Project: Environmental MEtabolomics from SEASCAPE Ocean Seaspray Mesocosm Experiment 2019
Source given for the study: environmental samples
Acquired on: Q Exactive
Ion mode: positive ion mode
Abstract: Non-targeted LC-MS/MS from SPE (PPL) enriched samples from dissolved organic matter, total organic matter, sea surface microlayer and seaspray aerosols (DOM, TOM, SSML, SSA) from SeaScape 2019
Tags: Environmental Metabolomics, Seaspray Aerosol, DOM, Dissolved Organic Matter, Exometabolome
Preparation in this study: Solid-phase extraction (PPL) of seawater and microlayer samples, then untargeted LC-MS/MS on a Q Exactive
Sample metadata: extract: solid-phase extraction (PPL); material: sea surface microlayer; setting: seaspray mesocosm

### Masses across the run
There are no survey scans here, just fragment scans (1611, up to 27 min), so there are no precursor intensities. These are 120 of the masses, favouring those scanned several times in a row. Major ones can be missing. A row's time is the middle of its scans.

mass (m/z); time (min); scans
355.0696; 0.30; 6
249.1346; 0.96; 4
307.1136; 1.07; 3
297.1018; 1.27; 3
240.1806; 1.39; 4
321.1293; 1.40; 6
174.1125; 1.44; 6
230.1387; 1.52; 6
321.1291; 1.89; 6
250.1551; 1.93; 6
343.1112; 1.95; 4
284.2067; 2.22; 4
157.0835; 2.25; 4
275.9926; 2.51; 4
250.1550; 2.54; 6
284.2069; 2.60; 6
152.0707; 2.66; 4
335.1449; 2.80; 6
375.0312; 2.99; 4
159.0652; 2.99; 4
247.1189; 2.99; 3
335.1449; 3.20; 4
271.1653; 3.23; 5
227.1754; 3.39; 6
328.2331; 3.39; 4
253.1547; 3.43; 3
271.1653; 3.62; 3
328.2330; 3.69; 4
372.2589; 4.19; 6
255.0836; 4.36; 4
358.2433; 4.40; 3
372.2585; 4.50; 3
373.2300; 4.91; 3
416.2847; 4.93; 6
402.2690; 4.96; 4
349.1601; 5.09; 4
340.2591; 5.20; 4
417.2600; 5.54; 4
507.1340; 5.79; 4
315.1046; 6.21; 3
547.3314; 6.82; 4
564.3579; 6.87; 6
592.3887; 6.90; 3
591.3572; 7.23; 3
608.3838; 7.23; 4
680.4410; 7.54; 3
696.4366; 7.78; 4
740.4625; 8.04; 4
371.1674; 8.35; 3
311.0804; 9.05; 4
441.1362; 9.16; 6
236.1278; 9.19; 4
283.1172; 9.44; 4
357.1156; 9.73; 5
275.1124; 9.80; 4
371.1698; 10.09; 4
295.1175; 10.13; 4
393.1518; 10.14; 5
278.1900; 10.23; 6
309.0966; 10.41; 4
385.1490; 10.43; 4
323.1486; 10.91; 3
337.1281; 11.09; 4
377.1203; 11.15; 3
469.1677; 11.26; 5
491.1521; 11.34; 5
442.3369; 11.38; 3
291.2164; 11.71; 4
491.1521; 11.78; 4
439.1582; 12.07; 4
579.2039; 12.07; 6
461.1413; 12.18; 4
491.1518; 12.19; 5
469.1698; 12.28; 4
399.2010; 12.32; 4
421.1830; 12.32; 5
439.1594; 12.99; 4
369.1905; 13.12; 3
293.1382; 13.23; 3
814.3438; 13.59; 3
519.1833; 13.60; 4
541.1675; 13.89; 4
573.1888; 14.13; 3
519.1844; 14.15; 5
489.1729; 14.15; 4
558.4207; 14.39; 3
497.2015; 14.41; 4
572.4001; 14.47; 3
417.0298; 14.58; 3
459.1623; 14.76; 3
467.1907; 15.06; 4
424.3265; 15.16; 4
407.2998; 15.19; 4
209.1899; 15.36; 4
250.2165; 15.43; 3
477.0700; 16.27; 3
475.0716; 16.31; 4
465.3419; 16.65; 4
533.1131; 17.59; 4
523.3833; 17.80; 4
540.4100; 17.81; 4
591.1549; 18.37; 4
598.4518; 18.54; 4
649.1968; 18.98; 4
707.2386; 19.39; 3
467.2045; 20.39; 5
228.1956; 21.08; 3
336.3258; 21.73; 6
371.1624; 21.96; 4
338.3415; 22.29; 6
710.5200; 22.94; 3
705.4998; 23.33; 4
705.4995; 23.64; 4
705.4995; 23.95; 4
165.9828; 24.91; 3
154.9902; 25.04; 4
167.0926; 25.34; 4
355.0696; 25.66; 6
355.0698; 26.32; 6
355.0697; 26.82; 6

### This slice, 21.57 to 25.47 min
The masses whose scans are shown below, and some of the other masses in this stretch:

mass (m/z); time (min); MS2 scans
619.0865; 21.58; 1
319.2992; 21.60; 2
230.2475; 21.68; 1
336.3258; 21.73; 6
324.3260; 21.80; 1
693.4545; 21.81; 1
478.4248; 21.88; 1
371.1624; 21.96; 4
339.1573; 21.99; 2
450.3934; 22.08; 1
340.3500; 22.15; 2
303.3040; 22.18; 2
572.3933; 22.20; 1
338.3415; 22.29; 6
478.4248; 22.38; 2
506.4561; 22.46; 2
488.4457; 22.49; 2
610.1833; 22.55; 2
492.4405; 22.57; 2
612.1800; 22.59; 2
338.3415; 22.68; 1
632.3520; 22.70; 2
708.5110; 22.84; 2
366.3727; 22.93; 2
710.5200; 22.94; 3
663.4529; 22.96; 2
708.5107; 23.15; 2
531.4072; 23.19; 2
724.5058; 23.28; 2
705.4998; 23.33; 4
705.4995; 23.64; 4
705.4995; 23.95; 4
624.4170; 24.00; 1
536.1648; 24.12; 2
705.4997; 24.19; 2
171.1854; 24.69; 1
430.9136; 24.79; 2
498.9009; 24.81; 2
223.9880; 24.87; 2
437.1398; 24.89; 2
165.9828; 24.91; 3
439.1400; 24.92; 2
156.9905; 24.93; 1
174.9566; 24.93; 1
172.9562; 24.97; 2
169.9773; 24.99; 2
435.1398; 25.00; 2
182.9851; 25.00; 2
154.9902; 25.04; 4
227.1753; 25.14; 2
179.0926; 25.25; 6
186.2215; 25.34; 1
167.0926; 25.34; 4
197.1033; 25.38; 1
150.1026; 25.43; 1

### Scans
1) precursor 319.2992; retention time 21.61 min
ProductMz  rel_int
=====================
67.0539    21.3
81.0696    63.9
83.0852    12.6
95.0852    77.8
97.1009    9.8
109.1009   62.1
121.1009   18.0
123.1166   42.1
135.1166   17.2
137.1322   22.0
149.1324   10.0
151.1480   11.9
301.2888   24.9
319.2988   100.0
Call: Composition C22H39O+; not identified further. Class: Fatty Acyls.
Peak assignments:
- 319.2988 C22H39O+ (precursor)
- 301.2888 C22H37+ (H2O lost)
- 151.1480 C11H19+ (C11H20O lost)
- 149.1324 C11H17+ (C11H22O lost)
- 137.1322 C10H17+ (C12H22O lost)
- 135.1166 C10H15+ (C12H24O lost)
- 123.1166 C9H15+ (C13H24O lost)
- 121.1009 C9H13+ (C13H26O lost)
- 109.1009 C8H13+
- 97.1009 C7H13+
- 95.0852 C7H11+
- 83.0852 C6H11+
- 81.0696 C6H9+
- 67.0539 C5H7+

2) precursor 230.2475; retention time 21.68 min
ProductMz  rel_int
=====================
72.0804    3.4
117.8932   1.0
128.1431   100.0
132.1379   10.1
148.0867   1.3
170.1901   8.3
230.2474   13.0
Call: Composition C14H32NO+; not identified further.
Peak assignments:
- 230.2474 C14H32NO+ (precursor)
- 170.1901 C11H24N+ (C3H8O lost)
- 132.1379 C7H18NO+ (C7H14 lost)
- 128.1431 C8H18N+ (C6H14O lost)

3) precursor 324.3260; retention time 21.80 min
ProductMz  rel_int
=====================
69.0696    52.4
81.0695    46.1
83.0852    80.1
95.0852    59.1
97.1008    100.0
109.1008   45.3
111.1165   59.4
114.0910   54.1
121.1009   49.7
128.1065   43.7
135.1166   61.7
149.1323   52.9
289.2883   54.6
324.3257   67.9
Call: Probably FA 21:1 amide, C21H41NO, as [M+H]+.
Peak assignments:
- 324.3257 C21H42NO+ (precursor)
- 289.2883 C21H37+ (H2O + NH3 lost)
- 149.1323 C11H17+
- 135.1166 C10H15+
- 128.1065 C7H14NO+ (C14H28 lost)
- 121.1009 C9H13+
- 114.0910 C6H12NO+
- 111.1165 C8H15+
- 109.1008 C8H13+
- 97.1008 C7H13+
- 95.0852 C7H11+
- 83.0852 C6H11+
- 81.0695 C6H9+
- 69.0696 C5H9+

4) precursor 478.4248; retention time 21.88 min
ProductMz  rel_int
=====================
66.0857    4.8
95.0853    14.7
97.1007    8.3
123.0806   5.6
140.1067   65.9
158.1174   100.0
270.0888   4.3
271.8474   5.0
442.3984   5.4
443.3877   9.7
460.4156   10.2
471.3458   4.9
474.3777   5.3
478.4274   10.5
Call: Likely formula C30H55NO3 ([M+H]+, ion C30H56NO3+).
Peak assignments:
- 478.4274 C30H56NO3+ (precursor)
- 460.4156 C30H54NO2+ (H2O lost)
- 443.3877 C30H51O2+ (H2O + NH3 lost)
- 158.1174 C8H16NO2+
- 140.1067 C8H14NO+
- 123.0806 C8H11O+
- 97.1007 C7H13+
- 95.0853 C7H11+

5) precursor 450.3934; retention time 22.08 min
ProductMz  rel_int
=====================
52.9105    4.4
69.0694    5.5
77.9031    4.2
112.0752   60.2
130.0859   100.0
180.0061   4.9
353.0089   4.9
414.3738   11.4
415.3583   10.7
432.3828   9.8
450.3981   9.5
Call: Composition C28H52NO3+; not identified further.
Peak assignments:
- 450.3981 C28H52NO3+ (precursor)
- 432.3828 C28H50NO2+ (H2O lost)
- 414.3738 C28H48NO+ (2 H2O lost)
- 130.0859 C6H12NO2+
- 112.0752 C6H10NO+
- 69.0694 C5H9+

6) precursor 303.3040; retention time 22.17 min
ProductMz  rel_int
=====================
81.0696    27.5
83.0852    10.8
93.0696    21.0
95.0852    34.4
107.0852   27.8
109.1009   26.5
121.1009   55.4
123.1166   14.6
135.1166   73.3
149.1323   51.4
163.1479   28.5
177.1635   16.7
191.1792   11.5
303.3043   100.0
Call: Composition C22H39+; not identified further. Possibly formed in the source.
Peak assignments:
- 303.3043 C22H39+ (precursor)
- 191.1792 C14H23+ (C8H16 lost)
- 177.1635 C13H21+ (C9H18 lost)
- 163.1479 C12H19+ (C10H20 lost)
- 149.1323 C11H17+ (C11H22 lost)
- 135.1166 C10H15+ (C12H24 lost)
- 123.1166 C9H15+ (C13H24 lost)
- 121.1009 C9H13+ (C13H26 lost)
- 109.1009 C8H13+ (C14H26 lost)
- 107.0852 C8H11+ (C14H28 lost)
- 95.0852 C7H11+
- 93.0696 C7H9+
- 83.0852 C6H11+
- 81.0696 C6H9+

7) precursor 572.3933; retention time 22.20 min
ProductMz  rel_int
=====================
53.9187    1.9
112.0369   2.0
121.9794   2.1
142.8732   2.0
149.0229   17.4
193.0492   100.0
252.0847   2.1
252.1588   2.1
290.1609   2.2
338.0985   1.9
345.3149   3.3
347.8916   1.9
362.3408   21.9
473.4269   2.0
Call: Tentative composition C34H54NO6+.
Peak assignments:
- 362.3408 C24H44NO+
- 193.0492 C10H9O4+
- 149.0229 C8H5O3+

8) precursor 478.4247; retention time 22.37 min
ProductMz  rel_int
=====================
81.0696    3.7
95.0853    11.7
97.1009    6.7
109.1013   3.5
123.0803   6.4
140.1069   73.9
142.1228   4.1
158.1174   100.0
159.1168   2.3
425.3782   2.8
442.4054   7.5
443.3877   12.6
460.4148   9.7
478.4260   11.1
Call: Composition C30H56NO3+; not identified further.
Peak assignments:
- 478.4260 C30H56NO3+ (precursor)
- 460.4148 C30H54NO2+ (H2O lost)
- 443.3877 C30H51O2+ (H2O + NH3 lost)
- 158.1174 C8H16NO2+
- 142.1228 C8H16NO+
- 140.1069 C8H14NO+
- 123.0803 C8H11O+
- 97.1009 C7H13+
- 95.0853 C7H11+

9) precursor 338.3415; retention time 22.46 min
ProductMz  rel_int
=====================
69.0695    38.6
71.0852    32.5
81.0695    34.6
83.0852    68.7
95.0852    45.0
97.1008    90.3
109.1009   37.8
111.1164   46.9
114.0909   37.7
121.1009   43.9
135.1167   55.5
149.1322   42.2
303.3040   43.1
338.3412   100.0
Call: FA 22:1 amide, C22H43NO, [M+H]+ (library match).
Peak assignments:
- 338.3412 C22H44NO+ (precursor)
- 303.3040 C22H39+ (H2O + NH3 lost)
- 149.1322 C11H17+
- 135.1167 C10H15+
- 121.1009 C9H13+
- 114.0909 C6H12NO+
- 111.1164 C8H15+
- 109.1009 C8H13+
- 97.1008 C7H13+
- 95.0852 C7H11+
- 83.0852 C6H11+
- 81.0695 C6H9+
- 71.0852 C5H11+
- 69.0695 C5H9+

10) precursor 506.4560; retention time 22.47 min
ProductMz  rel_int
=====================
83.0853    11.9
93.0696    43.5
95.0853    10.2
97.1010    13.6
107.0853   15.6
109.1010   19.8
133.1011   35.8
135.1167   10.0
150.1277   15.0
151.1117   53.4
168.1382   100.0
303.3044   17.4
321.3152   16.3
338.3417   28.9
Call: Composition C32H60NO3+; not identified further.
Peak assignments:
- 338.3417 C22H44NO+ (C10H16O2 lost)
- 321.3152 C22H41O+ (C10H19NO2 lost)
- 303.3044 C22H39+
- 168.1382 C10H18NO+
- 151.1117 C10H15O+
- 150.1277 C10H16N+
- 135.1167 C10H15+
- 133.1011 C10H13+
- 109.1010 C8H13+
- 107.0853 C8H11+
- 97.1010 C7H13+
- 95.0853 C7H11+
- 93.0696 C7H9+
- 83.0853 C6H11+

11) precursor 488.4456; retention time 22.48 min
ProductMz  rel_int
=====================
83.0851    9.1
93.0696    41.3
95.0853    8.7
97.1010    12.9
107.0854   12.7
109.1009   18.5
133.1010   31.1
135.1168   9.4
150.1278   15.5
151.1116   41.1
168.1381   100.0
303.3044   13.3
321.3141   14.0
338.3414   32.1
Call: Composition C32H58NO2+; not identified further.
Peak assignments:
- 338.3414 C22H44NO+ (C10H14O lost)
- 321.3141 C22H41O+ (C10H17NO lost)
- 303.3044 C22H39+ (C10H19NO2 lost)
- 168.1381 C10H18NO+
- 151.1116 C10H15O+
- 150.1278 C10H16N+
- 135.1168 C10H15+
- 133.1010 C10H13+
- 109.1009 C8H13+
- 107.0854 C8H11+
- 97.1010 C7H13+
- 95.0853 C7H11+
- 93.0696 C7H9+
- 83.0851 C6H11+

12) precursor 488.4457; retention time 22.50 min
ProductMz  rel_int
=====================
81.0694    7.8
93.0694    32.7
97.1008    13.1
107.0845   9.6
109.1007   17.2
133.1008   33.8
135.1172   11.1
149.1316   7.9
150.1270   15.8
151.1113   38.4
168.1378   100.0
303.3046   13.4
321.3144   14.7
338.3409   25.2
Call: Composition C32H58NO2+; not identified further.
Peak assignments:
- 338.3409 C22H44NO+ (C10H14O lost)
- 321.3144 C22H41O+ (C10H17NO lost)
- 303.3046 C22H39+ (C10H19NO2 lost)
- 168.1378 C10H18NO+
- 151.1113 C10H15O+
- 150.1270 C10H16N+
- 149.1316 C11H17+
- 135.1172 C10H15+
- 133.1008 C10H13+
- 109.1007 C8H13+
- 107.0845 C8H11+
- 97.1008 C7H13+
- 93.0694 C7H9+
- 81.0694 C6H9+

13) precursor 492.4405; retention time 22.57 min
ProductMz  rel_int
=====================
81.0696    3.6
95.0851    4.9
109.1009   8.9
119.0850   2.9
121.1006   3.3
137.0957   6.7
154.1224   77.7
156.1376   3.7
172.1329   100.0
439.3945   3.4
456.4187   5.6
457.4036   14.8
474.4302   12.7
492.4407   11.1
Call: Tentative composition C31H58NO3+.
Peak assignments:
- 492.4407 C31H58NO3+ (precursor)
- 474.4302 C31H56NO2+ (H2O lost)
- 457.4036 C31H53O2+ (H2O + NH3 lost)
- 456.4187 C31H54NO+ (2 H2O lost)
- 172.1329 C9H18NO2+
- 154.1224 C9H16NO+
- 137.0957 C9H13O+
- 109.1009 C8H13+
- 95.0851 C7H11+

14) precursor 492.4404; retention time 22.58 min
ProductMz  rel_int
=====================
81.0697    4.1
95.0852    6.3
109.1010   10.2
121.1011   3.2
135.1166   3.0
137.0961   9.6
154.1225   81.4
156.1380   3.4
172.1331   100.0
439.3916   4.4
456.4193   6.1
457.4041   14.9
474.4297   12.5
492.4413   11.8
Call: Tentative composition C31H58NO3+.
Peak assignments:
- 492.4413 C31H58NO3+ (precursor)
- 474.4297 C31H56NO2+ (H2O lost)
- 457.4041 C31H53O2+ (H2O + NH3 lost)
- 456.4193 C31H54NO+ (2 H2O lost)
- 439.3916 C31H51O+ (2 H2O + NH3 lost)
- 172.1331 C9H18NO2+
- 154.1225 C9H16NO+
- 137.0961 C9H13O+
- 109.1010 C8H13+
- 95.0852 C7H11+
- 81.0697 C6H9+

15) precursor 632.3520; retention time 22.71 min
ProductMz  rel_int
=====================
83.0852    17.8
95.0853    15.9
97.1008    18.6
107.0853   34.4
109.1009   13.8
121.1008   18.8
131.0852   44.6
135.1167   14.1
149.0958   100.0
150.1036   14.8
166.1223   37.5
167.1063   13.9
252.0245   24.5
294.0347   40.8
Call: Small ions: 166.1223 C10H16NO+, 149.0958 C10H13O+, 135.1167 C10H15+, 131.0852 C10H11+, 121.1008 C9H13+, 109.1009 C8H13+, 107.0853 C8H11+, 97.1008 C7H13+, 95.0853 C7H11+, 83.0852 C6H11+. No confident formula. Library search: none.

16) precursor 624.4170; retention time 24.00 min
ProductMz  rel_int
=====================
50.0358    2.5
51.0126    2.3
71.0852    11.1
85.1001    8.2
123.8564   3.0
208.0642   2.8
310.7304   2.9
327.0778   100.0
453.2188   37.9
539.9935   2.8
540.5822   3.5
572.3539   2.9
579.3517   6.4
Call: Tentative composition C38H59NO4P+. Another ion of the same compound would help confirm this.
Peak assignments:
- 453.2188 C27H34O4P+ (C11H25N lost)
- 327.0778 C18H16O4P+
- 85.1001 C6H13+
- 71.0852 C5H11+

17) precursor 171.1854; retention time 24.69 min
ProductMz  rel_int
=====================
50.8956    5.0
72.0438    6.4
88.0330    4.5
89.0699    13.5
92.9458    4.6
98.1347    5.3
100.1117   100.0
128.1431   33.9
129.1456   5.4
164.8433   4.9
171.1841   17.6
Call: Composition C10H23N2+; not identified further.
Chance of each structure for C10H22N2 [M+H]+:
- N'-cyclobutylhexane-1,6-diamine, NCCCCCCNC1CCC1: 0.21
- none of these: 0.79
Peak assignments:
- 171.1841 C10H23N2+ (precursor)
- 128.1431 C8H18N+ (C2H5N lost)
- 100.1117 C6H14N+ (C4H9N lost)

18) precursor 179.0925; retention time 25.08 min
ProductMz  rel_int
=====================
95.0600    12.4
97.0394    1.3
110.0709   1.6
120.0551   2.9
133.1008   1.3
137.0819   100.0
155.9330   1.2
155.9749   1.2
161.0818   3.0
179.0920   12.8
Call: Composition C8H11N4O+; not identified further.
Peak assignments:
- 179.0920 C8H11N4O+ (precursor)
- 137.0819 C6H9N4+ (C2H2O lost)
- 95.0600 C5H7N2+ (C3H4N2O lost)

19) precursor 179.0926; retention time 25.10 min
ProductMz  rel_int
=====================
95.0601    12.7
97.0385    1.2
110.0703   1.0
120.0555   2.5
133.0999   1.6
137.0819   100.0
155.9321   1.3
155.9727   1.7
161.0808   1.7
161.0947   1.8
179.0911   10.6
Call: Likely formula C8H10N4O ([M+H]+, ion C8H11N4O+).
Peak assignments:
- 179.0911 C8H11N4O+ (precursor)
- 137.0819 C6H9N4+ (C2H2O lost)
- 95.0601 C5H7N2+ (C3H4N2O lost)

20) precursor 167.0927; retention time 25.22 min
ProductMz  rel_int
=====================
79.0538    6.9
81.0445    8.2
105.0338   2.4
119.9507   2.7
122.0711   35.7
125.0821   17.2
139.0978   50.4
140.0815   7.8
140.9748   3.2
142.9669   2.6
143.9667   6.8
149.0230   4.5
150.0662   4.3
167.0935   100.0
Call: Composition C7H11N4O+; not identified further.
Peak assignments:
- 167.0935 C7H11N4O+ (precursor)
- 150.0662 C7H8N3O+ (NH3 lost)
- 140.0815 C6H10N3O+ (HCN lost)
- 139.0978 C6H11N4+ (CO lost)
- 125.0821 C5H9N4+ (C2H2O lost)
- 122.0711 C6H8N3+ (CH3NO lost)
- 81.0445 C4H5N2+ (C3H6N2O lost)

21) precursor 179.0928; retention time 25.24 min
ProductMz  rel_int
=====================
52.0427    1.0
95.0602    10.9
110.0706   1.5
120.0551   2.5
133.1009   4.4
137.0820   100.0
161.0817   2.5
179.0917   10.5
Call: Composition C8H11N4O+; not identified further.
Peak assignments:
- 179.0917 C8H11N4O+ (precursor)
- 137.0820 C6H9N4+ (C2H2O lost)
- 95.0602 C5H7N2+ (C3H4N2O lost)

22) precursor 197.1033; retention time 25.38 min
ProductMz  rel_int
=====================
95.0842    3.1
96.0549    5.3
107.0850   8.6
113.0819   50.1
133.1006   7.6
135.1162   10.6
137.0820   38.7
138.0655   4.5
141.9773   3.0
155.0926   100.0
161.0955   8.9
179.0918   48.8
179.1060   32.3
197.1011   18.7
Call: Likely formula C8H12N4O2 ([M+H]+, ion C8H13N4O2+).
Peak assignments:
- 197.1011 C8H13N4O2+ (precursor)
- 179.0918 C8H11N4O+ (H2O lost)
- 155.0926 C6H11N4O+ (C2H2O lost)
- 138.0655 C6H8N3O+ (C2H5NO lost)
- 137.0820 C6H9N4+ (C2H4O2 lost)
- 113.0819 C4H9N4+ (C4H4O2 lost)
- 96.0549 C4H6N3+ (C4H7NO2 lost)

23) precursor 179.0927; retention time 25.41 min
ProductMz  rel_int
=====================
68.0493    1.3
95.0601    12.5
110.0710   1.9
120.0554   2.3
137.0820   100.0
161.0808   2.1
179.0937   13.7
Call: Composition C8H11N4O+; not identified further.
Peak assignments:
- 179.0937 C8H11N4O+ (precursor)
- 137.0820 C6H9N4+ (C2H2O lost)
- 95.0601 C5H7N2+ (C3H4N2O lost)

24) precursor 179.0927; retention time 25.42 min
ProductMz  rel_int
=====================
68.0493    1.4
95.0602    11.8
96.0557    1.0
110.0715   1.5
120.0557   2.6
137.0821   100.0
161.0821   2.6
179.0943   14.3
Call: Composition C8H11N4O+; not identified further.
Peak assignments:
- 179.0943 C8H11N4O+ (precursor)
- 137.0821 C6H9N4+ (C2H2O lost)
- 95.0602 C5H7N2+ (C3H4N2O lost)

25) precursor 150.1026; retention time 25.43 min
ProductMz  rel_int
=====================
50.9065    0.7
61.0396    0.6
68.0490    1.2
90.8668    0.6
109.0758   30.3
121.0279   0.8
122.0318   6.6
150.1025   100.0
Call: Composition C8H12N3+; not identified further.
Peak assignments:
- 150.1025 C8H12N3+ (precursor)
- 109.0758 C6H9N2+ (C2H3N lost)

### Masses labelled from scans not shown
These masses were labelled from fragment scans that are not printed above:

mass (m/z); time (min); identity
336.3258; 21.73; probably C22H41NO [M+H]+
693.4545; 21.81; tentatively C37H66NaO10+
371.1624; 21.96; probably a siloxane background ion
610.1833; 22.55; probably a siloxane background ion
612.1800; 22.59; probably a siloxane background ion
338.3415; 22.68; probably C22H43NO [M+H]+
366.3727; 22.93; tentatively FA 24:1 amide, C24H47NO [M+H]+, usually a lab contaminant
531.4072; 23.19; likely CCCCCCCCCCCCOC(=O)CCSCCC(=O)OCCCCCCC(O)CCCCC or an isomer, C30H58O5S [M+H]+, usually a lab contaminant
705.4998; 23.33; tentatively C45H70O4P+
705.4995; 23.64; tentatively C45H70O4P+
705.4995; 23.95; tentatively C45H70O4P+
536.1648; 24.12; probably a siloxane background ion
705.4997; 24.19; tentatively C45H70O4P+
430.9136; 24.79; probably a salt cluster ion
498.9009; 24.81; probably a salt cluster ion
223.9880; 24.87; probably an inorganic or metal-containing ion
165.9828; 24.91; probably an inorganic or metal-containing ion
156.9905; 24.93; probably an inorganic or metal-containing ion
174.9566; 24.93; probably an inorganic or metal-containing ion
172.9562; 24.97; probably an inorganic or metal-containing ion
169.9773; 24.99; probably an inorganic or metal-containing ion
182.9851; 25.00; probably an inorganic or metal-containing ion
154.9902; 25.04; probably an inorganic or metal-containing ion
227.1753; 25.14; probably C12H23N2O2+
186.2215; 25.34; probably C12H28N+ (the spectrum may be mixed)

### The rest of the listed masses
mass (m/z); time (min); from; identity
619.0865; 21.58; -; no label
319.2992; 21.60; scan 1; C22H39O+
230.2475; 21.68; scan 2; C14H32NO+
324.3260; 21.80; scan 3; likely FA 21:1 amide, C21H41NO [M+H]+
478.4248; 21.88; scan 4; probably C30H55NO3 [M+H]+
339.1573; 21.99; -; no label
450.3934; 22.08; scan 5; C28H52NO3+
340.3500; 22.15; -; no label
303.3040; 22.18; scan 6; C22H39+
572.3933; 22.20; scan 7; tentatively C34H54NO6+
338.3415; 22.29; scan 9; putatively FA 22:1 amide, C22H43NO [M+H]+, usually a lab contaminant
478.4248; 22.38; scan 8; C30H56NO3+
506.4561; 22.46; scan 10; C32H60NO3+
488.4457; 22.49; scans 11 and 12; C32H58NO2+
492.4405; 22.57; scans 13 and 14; tentatively C31H58NO3+
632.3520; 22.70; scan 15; no label
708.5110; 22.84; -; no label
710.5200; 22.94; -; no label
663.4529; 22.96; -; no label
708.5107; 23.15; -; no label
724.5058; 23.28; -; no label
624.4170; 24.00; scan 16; tentatively C38H59NO4P+
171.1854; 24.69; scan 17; C10H23N2+
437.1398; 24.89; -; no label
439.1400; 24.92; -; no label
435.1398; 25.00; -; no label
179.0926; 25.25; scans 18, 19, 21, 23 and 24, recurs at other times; probably C8H10N4O [M+H]+ (perhaps background, or a peak's tail)
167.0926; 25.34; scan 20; C7H11N4O+
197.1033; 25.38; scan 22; probably C8H12N4O2 [M+H]+
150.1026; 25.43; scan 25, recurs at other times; C8H12N3+ (perhaps background, or a peak's tail)